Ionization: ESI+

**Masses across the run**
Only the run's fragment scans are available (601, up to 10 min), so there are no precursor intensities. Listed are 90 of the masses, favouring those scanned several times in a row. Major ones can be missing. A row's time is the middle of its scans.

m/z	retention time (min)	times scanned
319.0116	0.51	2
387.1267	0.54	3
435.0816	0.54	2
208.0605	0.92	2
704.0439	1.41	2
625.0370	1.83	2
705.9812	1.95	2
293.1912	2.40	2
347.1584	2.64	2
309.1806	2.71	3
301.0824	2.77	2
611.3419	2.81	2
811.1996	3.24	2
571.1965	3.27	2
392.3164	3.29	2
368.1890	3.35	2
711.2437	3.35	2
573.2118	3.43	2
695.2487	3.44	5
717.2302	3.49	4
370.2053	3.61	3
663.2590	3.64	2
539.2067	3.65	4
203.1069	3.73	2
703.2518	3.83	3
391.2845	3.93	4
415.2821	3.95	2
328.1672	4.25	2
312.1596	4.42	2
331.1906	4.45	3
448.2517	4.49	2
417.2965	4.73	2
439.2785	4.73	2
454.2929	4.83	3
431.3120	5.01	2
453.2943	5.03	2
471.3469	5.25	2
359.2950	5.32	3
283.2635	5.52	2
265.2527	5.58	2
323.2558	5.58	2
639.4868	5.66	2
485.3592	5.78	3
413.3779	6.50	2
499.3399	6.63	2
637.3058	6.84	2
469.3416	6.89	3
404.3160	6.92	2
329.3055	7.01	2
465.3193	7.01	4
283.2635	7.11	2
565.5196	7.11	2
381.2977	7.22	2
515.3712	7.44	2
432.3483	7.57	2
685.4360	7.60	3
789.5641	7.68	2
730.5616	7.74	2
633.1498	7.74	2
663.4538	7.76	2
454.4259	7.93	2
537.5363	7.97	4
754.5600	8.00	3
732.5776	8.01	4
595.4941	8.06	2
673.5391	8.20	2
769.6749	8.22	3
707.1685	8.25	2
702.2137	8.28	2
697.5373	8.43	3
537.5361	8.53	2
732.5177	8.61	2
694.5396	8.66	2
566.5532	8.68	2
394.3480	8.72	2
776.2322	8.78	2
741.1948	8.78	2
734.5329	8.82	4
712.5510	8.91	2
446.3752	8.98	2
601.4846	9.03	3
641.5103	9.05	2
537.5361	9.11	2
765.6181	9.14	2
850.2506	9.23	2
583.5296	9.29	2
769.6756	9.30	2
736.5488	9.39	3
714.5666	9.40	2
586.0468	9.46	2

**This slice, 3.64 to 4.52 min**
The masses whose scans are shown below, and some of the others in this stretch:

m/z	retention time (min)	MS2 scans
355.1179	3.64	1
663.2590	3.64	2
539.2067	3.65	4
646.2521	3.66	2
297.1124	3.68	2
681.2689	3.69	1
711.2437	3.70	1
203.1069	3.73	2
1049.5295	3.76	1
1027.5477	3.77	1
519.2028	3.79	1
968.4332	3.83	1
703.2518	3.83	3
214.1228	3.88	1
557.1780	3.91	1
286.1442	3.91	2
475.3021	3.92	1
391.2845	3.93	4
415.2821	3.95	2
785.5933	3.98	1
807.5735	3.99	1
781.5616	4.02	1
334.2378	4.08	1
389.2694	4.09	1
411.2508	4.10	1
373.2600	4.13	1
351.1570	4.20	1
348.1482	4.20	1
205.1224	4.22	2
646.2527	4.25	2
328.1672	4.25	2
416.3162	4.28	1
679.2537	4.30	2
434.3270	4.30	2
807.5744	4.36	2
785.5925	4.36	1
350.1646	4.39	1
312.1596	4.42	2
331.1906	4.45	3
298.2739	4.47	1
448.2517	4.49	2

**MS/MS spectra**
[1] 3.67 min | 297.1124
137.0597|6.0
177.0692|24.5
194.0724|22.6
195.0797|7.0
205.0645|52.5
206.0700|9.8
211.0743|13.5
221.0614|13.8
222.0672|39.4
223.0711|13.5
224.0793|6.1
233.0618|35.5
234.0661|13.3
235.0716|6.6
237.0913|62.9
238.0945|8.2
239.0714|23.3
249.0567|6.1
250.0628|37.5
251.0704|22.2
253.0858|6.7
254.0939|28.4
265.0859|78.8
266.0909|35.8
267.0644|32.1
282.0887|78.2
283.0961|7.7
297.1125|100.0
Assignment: Ion formula C18H17O4+; adduct and structure open.
Peak assignments: 137.0597 C8H9O2+; 177.0692 C14H9+; 194.0724 C14H10O+•; 205.0645 C15H9O+; 222.0672 C15H10O2+•; 237.0913 C16H13O2+; 239.0714 C15H11O3+; 250.0628 C16H10O3+•; 251.0704 C16H11O3+; 253.0858 C16H13O3+; 254.0939 C16H14O3+•; 265.0859 C17H13O3+; 282.0887 C17H14O4+•; 283.0961 C17H15O4+; 297.1125 C18H17O4+ (precursor)

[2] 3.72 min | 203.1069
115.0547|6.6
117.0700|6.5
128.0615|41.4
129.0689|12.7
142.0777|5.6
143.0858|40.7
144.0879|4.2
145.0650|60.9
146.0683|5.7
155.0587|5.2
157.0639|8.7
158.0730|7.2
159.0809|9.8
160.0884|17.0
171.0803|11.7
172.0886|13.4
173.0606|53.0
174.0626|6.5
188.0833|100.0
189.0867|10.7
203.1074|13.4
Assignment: Ion formula C13H15O2+; adduct and structure open. Likely class: Naphthalenes.
Peak assignments: 115.0547 C9H7+; 117.0700 C9H9+; 128.0615 C10H8+•; 143.0858 C11H11+; 145.0650 C10H9O+; 159.0809 C11H11O+; 160.0884 C11H12O+•; 171.0803 C12H11O+; 172.0886 C12H12O+•; 173.0606 C11H9O2+; 188.0833 C12H12O2+•; 203.1074 C13H15O2+ (precursor)

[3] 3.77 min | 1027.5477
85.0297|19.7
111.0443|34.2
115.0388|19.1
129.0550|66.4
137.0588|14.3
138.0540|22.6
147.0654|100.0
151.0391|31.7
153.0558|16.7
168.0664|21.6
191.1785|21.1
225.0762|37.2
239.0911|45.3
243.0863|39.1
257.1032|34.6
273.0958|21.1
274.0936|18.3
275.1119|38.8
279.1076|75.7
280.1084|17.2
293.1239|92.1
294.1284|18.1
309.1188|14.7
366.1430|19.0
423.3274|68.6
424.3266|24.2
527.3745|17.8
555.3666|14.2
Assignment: Ion C52H83O20+, likely [M+H]+ of C52H82O20; structure open.
Candidates for C52H82O20 [M+H]+, with the chance of each: 0.17 C=C1CCC2(C(=O)OC3OC(CO)C(O)C(O)C3O)CCC3(C)C(=CCC4C5(C)CCC(OC6OCC(O)C(O)C6OC6OC(C)C(O)C(OC7OC(C)C(O)C(O)C7O)C6O)C(C)(C)C5CCC43C)C2C1 (in silico); 0.08 C=C1CCC2(C(=O)O)CCC3(C)C(=CCC4C5(C)CCC(OC6OCC(O)C(O)C6OC6OC(C)C(O)C(OC7OC(CO)C(O)C(OC8OC(C)C(O)C(O)C8O)C7O)C6O)C(C)(C)C5CCC43C)C2C1; 0.75 something else
Peak assignments: 111.0443 C6H7O2+; 115.0388 C5H7O3+; 129.0550 C6H9O3+; 147.0654 C6H11O4+; 151.0391 C8H7O3+; 153.0558 C8H9O3+; 225.0762 C11H13O5+; 239.0911 C12H15O5+; 243.0863 C11H15O6+; 257.1032 C12H17O6+; 275.1119 C12H19O7+; 279.1076 C11H19O8+; 293.1239 C12H21O8+; 309.1188 C12H21O9+; 423.3274 C29H43O2+

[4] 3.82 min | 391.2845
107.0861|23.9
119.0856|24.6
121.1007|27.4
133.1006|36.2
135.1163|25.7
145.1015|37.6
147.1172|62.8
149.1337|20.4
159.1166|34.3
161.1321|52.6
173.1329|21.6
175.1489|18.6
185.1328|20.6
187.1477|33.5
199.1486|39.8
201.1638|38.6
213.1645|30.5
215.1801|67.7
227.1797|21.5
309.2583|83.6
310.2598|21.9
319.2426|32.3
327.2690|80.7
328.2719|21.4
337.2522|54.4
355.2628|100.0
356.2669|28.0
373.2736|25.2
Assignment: 12-Ketolithocholic acid, C24H38O4, [M+H]+, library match (level 2). SMILES CC(CCC(=O)O)C1CCC2C3CCC4CC(O)CCC4(C)C3CC(=O)C12C. (Lipids and lipid-like molecules > Steroids and steroid derivatives).
Peak assignments: 107.0861 C8H11+; 119.0856 C9H11+; 121.1007 C9H13+; 133.1006 C10H13+; 135.1163 C10H15+; 145.1015 C11H13+; 147.1172 C11H15+; 149.1337 C11H17+; 159.1166 C12H15+; 161.1321 C12H17+; 173.1329 C13H17+; 175.1489 C13H19+; 185.1328 C14H17+; 187.1477 C14H19+; 199.1486 C15H19+; 201.1638 C15H21+; 213.1645 C16H21+; 215.1801 C16H23+; 227.1797 C17H23+; 309.2583 C23H33+; 319.2426 C24H31+; 327.2690 C23H35O+; 337.2522 C24H33O+; 355.2628 C24H35O2+; 373.2736 C24H37O3+

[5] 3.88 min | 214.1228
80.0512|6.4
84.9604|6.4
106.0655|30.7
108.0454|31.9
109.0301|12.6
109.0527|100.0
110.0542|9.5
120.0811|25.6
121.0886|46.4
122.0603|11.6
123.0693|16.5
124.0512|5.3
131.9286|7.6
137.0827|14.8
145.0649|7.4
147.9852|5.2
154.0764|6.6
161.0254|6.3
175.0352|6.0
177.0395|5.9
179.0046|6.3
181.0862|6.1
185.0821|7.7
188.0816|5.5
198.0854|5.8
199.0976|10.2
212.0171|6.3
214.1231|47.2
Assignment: Ion C14H16NO+, likely [M+H]+ of C14H15NO; structure open. Likely class: Benzene and substituted derivatives.
Candidates for C14H15NO [M+H]+, with the chance of each: 0.05 4-(2,4-dimethylanilino)phenol, Cc1ccc(Nc2ccc(O)cc2)c(C)c1; 0.05 4-(2,5-dimethylanilino)phenol, Cc1ccc(C)c(Nc2ccc(O)cc2)c1; 0.04 4-(3,4-dimethylanilino)phenol, Cc1ccc(Nc2ccc(O)cc2)cc1C; 0.04 4-(3,5-dimethylanilino)phenol, Cc1cc(C)cc(Nc2ccc(O)cc2)c1; 0.82 something else
Peak assignments: 106.0655 C7H8N+; 108.0454 C6H6NO+; 109.0527 C6H7NO+•; 120.0811 C8H10N+; 121.0886 C8H11N+•; 122.0603 C7H8NO+; 137.0827 C8H11NO+•; 145.0649 C10H9O+; 214.1231 C14H16NO+ (precursor)

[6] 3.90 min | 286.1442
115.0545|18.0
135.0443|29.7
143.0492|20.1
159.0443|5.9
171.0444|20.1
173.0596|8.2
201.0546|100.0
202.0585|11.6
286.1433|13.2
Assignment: [M+H]+, C17H19NO3, c1cc(C=CC=CC(=O)N2CCCCC2)cc2c1OCO2, Piperine [level 2]. Belongs to Alkaloids and derivatives.
Peak assignments: 115.0545 C9H7+; 135.0443 C8H7O2+; 143.0492 C10H7O+; 159.0443 C10H7O2+; 171.0444 C11H7O2+; 173.0596 C11H9O2+; 201.0546 C12H9O3+; 286.1433 C17H20NO3+ (precursor)

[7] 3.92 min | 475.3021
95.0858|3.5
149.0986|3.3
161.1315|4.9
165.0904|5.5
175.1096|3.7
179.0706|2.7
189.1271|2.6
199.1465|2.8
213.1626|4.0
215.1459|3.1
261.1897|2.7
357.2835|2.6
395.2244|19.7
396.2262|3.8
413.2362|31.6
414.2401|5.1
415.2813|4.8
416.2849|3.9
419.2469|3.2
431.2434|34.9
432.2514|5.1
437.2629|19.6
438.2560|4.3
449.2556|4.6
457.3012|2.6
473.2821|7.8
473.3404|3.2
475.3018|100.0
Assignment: Neutral losses: C2H4O2 to 415.2813. By mass alone: 95.0858 C7H11+.

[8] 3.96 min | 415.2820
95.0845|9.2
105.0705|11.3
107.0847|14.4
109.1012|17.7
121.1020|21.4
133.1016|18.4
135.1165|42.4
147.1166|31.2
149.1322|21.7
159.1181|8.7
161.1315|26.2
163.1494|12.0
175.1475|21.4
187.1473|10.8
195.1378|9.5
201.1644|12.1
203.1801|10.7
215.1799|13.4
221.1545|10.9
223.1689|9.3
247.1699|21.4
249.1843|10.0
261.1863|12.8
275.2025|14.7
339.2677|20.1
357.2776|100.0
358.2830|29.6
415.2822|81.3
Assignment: Ion formula C24H40NaO4+; adduct and structure open. Likely class: Steroids and steroid derivatives. May be an in-source fragment.
Peak assignments: 105.0705 C8H9+; 107.0847 C8H11+; 109.1012 C8H13+; 121.1020 C9H13+; 133.1016 C10H13+; 135.1165 C10H15+; 147.1166 C11H15+; 149.1322 C11H17+; 175.1475 C13H19+; 195.1378 C12H19O2+; 201.1644 C15H21+; 203.1801 C15H23+; 215.1799 C16H23+; 221.1545 C14H21O2+; 223.1689 C14H23O2+; 247.1699 C16H23O2+; 249.1843 C16H25O2+; 339.2677 C24H35O+; 357.2776 C22H38NaO2+; 415.2822 C24H40NaO4+ (precursor)

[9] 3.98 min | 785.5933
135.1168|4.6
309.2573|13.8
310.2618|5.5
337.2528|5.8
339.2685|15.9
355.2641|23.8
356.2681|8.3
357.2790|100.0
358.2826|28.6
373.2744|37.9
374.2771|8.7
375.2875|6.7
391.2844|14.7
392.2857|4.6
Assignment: Ion formula C48H81O8+; adduct and structure open. Likely class: Steroids and steroid derivatives.
Peak assignments: 135.1168 C10H15+; 309.2573 C23H33+; 337.2528 C24H33O+; 339.2685 C24H35O+; 355.2641 C24H35O2+; 357.2790 C24H37O2+; 373.2744 C24H37O3+; 391.2844 C24H39O4+

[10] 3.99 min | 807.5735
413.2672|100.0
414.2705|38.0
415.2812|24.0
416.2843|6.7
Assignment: Ion formula C48H80NaO8+; adduct and structure open. Likely class: Steroids and steroid derivatives.
Candidates for C24H40O4 [2M+Na]+, with the chance of each: 0.12 ChenoDeoxyCholic acid, CC(CCC(=O)O)C1CCC2C3C(O)CC4CC(O)CCC4(C)C3CCC12C; 0.09 Hyodeoxycholic acid, CC(CCC(=O)O)C1CCC2C3CC(O)C4CC(O)CCC4(C)C3CCC12C; 0.07 CC(CCC(=O)O)C1CCC2C3CCC4CC(O)CCC4(C)C3C(O)CC12C; 0.03 Isodeoxycholic acid, CC(CCC(=O)O)C1CCC2C3C(O)CC4CCCCC4(C)C3CC(O)C12C; 0.69 something else
Peak assignments: 413.2672 C24H38NaO4+; 415.2812 C24H40NaO4+

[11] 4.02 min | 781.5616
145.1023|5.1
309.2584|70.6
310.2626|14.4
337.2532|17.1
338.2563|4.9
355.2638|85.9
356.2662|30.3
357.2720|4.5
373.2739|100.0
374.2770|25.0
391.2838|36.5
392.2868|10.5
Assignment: Ion formula C48H77O8+; adduct and structure open. Likely class: Steroids and steroid derivatives.
Peak assignments: 145.1023 C11H13+; 309.2584 C23H33+; 337.2532 C24H33O+; 355.2638 C24H35O2+; 373.2739 C24H37O3+; 391.2838 C24H39O4+

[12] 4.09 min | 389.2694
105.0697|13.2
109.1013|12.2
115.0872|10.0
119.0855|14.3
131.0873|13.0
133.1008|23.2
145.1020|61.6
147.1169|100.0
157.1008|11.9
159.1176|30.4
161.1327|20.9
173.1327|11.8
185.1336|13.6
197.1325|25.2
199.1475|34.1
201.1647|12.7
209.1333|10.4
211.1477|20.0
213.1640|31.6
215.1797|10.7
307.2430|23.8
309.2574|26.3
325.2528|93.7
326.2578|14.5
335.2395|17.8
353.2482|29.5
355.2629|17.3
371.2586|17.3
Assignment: [M+H]+ of C24H36O4; best candidate, uncertain: 3,12-Diketocholanic acid, CC(CCC(=O)O)C1CCC2C3CCC4CC(=O)CCC4(C)C3CC(=O)C12C. Likely class: Steroids and steroid derivatives.
Candidates for C24H36O4 [M+H]+, with the chance of each: 0.68 3,12-Diketocholanic acid, CC(CCC(=O)O)C1CCC2C3CCC4CC(=O)CCC4(C)C3CC(=O)C12C; 0.03 7,12-Dioxo-5beta-cholan-24-oic acid, CC(CCC(=O)O)C1CCC2C3C(=O)CC4CCCCC4(C)C3CC(=O)C12C; 0.29 something else
Peak assignments: 105.0697 C8H9+; 109.1013 C8H13+; 119.0855 C9H11+; 133.1008 C10H13+; 145.1020 C11H13+; 147.1169 C11H15+; 157.1008 C12H13+; 159.1176 C12H15+; 161.1327 C12H17+; 173.1327 C13H17+; 185.1336 C14H17+; 197.1325 C15H17+; 199.1475 C15H19+; 201.1647 C15H21+; 209.1333 C16H17+; 211.1477 C16H19+; 213.1640 C16H21+; 215.1797 C16H23+; 307.2430 C23H31+; 309.2574 C23H33+; 325.2528 C23H33O+; 353.2482 C24H33O2+; 371.2586 C24H35O3+

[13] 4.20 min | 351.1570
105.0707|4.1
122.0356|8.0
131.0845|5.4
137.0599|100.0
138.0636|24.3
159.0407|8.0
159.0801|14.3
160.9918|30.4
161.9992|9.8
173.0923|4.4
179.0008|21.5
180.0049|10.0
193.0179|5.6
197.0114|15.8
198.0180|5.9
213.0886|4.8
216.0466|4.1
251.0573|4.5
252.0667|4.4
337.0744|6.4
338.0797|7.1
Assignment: Ion C20H24NaO4+, likely [M+Na]+ of C20H24O4; structure open.
Candidates for C20H24O4 [M+Na]+, with the chance of each: 0.16 Guaiacin, COc1cc(C2c3cc(O)c(OC)cc3CC(C)C2C)ccc1O; 0.05 Dihydrodehydrodiisoeugenol, CCCc1cc(OC)c2c(c1)C(C)C(c1ccc(O)c(OC)c1)O2; 0.79 something else
Peak assignments: 105.0707 C8H9+; 137.0599 C8H9O2+; 159.0801 C11H11O+; 213.0886 C12H14NaO2+

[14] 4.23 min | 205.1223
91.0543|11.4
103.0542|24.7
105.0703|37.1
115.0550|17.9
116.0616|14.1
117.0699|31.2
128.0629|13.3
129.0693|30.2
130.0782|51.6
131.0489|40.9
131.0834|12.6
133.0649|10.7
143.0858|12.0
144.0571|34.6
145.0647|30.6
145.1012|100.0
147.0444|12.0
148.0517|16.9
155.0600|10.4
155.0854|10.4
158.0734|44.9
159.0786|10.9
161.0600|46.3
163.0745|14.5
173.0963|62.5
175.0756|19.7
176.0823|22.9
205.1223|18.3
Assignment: Ion formula C13H17O2+; adduct and structure open.
Peak assignments: 91.0543 C7H7+; 103.0542 C8H7+; 105.0703 C8H9+; 115.0550 C9H7+; 116.0616 C9H8+•; 117.0699 C9H9+; 128.0629 C10H8+•; 129.0693 C10H9+; 130.0782 C10H10+•; 131.0489 C9H7O+; 133.0649 C9H9O+; 143.0858 C11H11+; 144.0571 C10H8O+•; 145.0647 C10H9O+; 145.1012 C11H13+; 147.0444 C9H7O2+; 148.0517 C9H8O2+•; 155.0854 C12H11+; 158.0734 C11H10O+•; 161.0600 C10H9O2+; 173.0963 C12H13O+; 175.0756 C11H11O2+; 205.1223 C13H17O2+ (precursor)

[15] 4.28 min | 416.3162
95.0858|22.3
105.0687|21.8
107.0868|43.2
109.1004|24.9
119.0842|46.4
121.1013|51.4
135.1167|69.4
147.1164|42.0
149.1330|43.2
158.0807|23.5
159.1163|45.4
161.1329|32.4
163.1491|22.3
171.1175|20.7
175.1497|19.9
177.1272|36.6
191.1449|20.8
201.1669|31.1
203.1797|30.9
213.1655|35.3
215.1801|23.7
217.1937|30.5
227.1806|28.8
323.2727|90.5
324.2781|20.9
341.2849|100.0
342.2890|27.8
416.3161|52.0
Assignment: [M+H-H2O]+ of C26H43NO4; probably Glycolithocholic acid, CC(CCC(=O)NCC(=O)O)C1CCC2C3CCC4CC(O)CCC4(C)C3CCC12C or a near isomer. Likely class: Steroids and steroid derivatives.
Peak assignments: 95.0858 C7H11+; 109.1004 C8H13+; 121.1013 C9H13+; 135.1167 C10H15+; 147.1164 C11H15+; 149.1330 C11H17+; 158.0807 C7H12NO3+; 159.1163 C12H15+; 161.1329 C12H17+; 163.1491 C12H19+; 171.1175 C13H15+; 177.1272 C12H17O+; 203.1797 C15H23+; 215.1801 C16H23+; 227.1806 C17H23+; 323.2727 C24H35+; 341.2849 C24H37O+; 416.3161 C26H42NO3+ (precursor)

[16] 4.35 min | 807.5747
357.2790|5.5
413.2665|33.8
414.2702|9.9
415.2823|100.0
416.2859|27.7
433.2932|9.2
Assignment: Ion formula C48H80NaO8+; adduct and structure open. Likely class: Steroids and steroid derivatives.
Peak assignments: 357.2790 C24H37O2+; 413.2665 C24H38NaO4+; 415.2823 C24H40NaO4+; 433.2932 C24H42NaO5+

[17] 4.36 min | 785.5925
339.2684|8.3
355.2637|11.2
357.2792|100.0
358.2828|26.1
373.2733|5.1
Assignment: Ion formula C48H81O8+; adduct and structure open. Likely class: Steroids and steroid derivatives.
Peak assignments: 339.2684 C24H35O+; 355.2637 C24H35O2+; 357.2792 C24H37O2+; 373.2733 C24H37O3+

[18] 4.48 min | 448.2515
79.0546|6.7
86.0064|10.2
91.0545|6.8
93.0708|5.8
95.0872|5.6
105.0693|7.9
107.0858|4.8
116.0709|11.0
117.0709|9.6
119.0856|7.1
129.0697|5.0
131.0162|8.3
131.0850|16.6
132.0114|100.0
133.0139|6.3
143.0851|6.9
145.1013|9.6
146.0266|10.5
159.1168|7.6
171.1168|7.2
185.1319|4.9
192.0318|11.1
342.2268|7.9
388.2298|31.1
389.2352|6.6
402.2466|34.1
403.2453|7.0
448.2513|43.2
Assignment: Neutral losses: CH2O2 to 402.2466, C2H4O2 to 388.2298. By mass alone: 171.1168 C13H15+, 159.1168 C12H15+, 145.1013 C11H13+, 119.0856 C9H11+, 116.0709 C5H10NO2+, 91.0545 C7H7+, 79.0546 C6H7+.

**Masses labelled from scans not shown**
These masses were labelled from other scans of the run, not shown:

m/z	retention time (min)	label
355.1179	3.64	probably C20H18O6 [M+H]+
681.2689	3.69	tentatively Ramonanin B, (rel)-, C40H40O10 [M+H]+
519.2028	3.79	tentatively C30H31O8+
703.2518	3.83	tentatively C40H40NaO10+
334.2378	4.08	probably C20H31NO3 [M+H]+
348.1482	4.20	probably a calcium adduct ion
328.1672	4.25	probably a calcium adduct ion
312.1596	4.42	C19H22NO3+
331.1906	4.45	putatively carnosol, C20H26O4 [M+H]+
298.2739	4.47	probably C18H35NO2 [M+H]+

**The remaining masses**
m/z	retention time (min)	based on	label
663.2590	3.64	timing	probably [M+H-H2O]+ of the molecule that gives 681.2689 (tentatively Ramonanin B, (rel)-)
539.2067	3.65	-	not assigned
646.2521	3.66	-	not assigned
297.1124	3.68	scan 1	C18H17O4+
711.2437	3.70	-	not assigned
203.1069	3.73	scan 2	C13H15O2+
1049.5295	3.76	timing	probably [M+Na]+ of the molecule that gives 1027.5477 (C52H82O20)
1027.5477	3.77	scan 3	probably C52H82O20 [M+H]+
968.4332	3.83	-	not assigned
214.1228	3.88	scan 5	probably C14H15NO [M+H]+
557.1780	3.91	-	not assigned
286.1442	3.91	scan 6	putatively Piperine, C17H19NO3 [M+H]+
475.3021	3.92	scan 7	not assigned
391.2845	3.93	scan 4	putatively 12-Ketolithocholic acid, C24H38O4 [M+H]+
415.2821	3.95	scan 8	C24H40NaO4+
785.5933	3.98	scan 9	C48H81O8+
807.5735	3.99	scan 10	C48H80NaO8+
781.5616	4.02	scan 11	C48H77O8+
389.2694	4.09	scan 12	tentatively 3,12-Diketocholanic acid, C24H36O4 [M+H]+
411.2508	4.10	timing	probably [M+Na]+ of the molecule that gives 389.2694 (tentatively 3,12-Diketocholanic acid)
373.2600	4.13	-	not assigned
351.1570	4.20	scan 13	probably C20H24O4 [M+Na]+
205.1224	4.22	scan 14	C13H17O2+
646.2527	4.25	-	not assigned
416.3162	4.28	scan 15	likely Glycolithocholic acid or an isomer, C26H43NO4 [M+H-H2O]+
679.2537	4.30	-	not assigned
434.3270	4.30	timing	probably [M+H]+ of the molecule that gives 416.3162 (likely Glycolithocholic acid or an isomer)
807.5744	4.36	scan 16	C48H80NaO8+
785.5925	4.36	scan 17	C48H81O8+
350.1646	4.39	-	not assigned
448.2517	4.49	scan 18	not assigned

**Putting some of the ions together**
- At 3.69 min, 2 masses probably come from one molecule, tentatively Ramonanin B, (rel)- (C40H40O10): 681.2689 [M+H]+ and 663.2590 [M+H-H2O]+.
- At 3.77 min, 2 masses probably come from one molecule, C52H82O20: 1027.5477 [M+H]+ and 1049.5295 [M+Na]+.
- At 4.09 min, 2 masses probably come from one molecule, tentatively 3,12-Diketocholanic acid (C24H36O4): 389.2694 [M+H]+ and 411.2508 [M+Na]+.
- At 4.28 min, 2 masses probably come from one molecule, likely Glycolithocholic acid or an isomer (C26H43NO4): 416.3162 [M+H-H2O]+ and 434.3270 [M+H]+.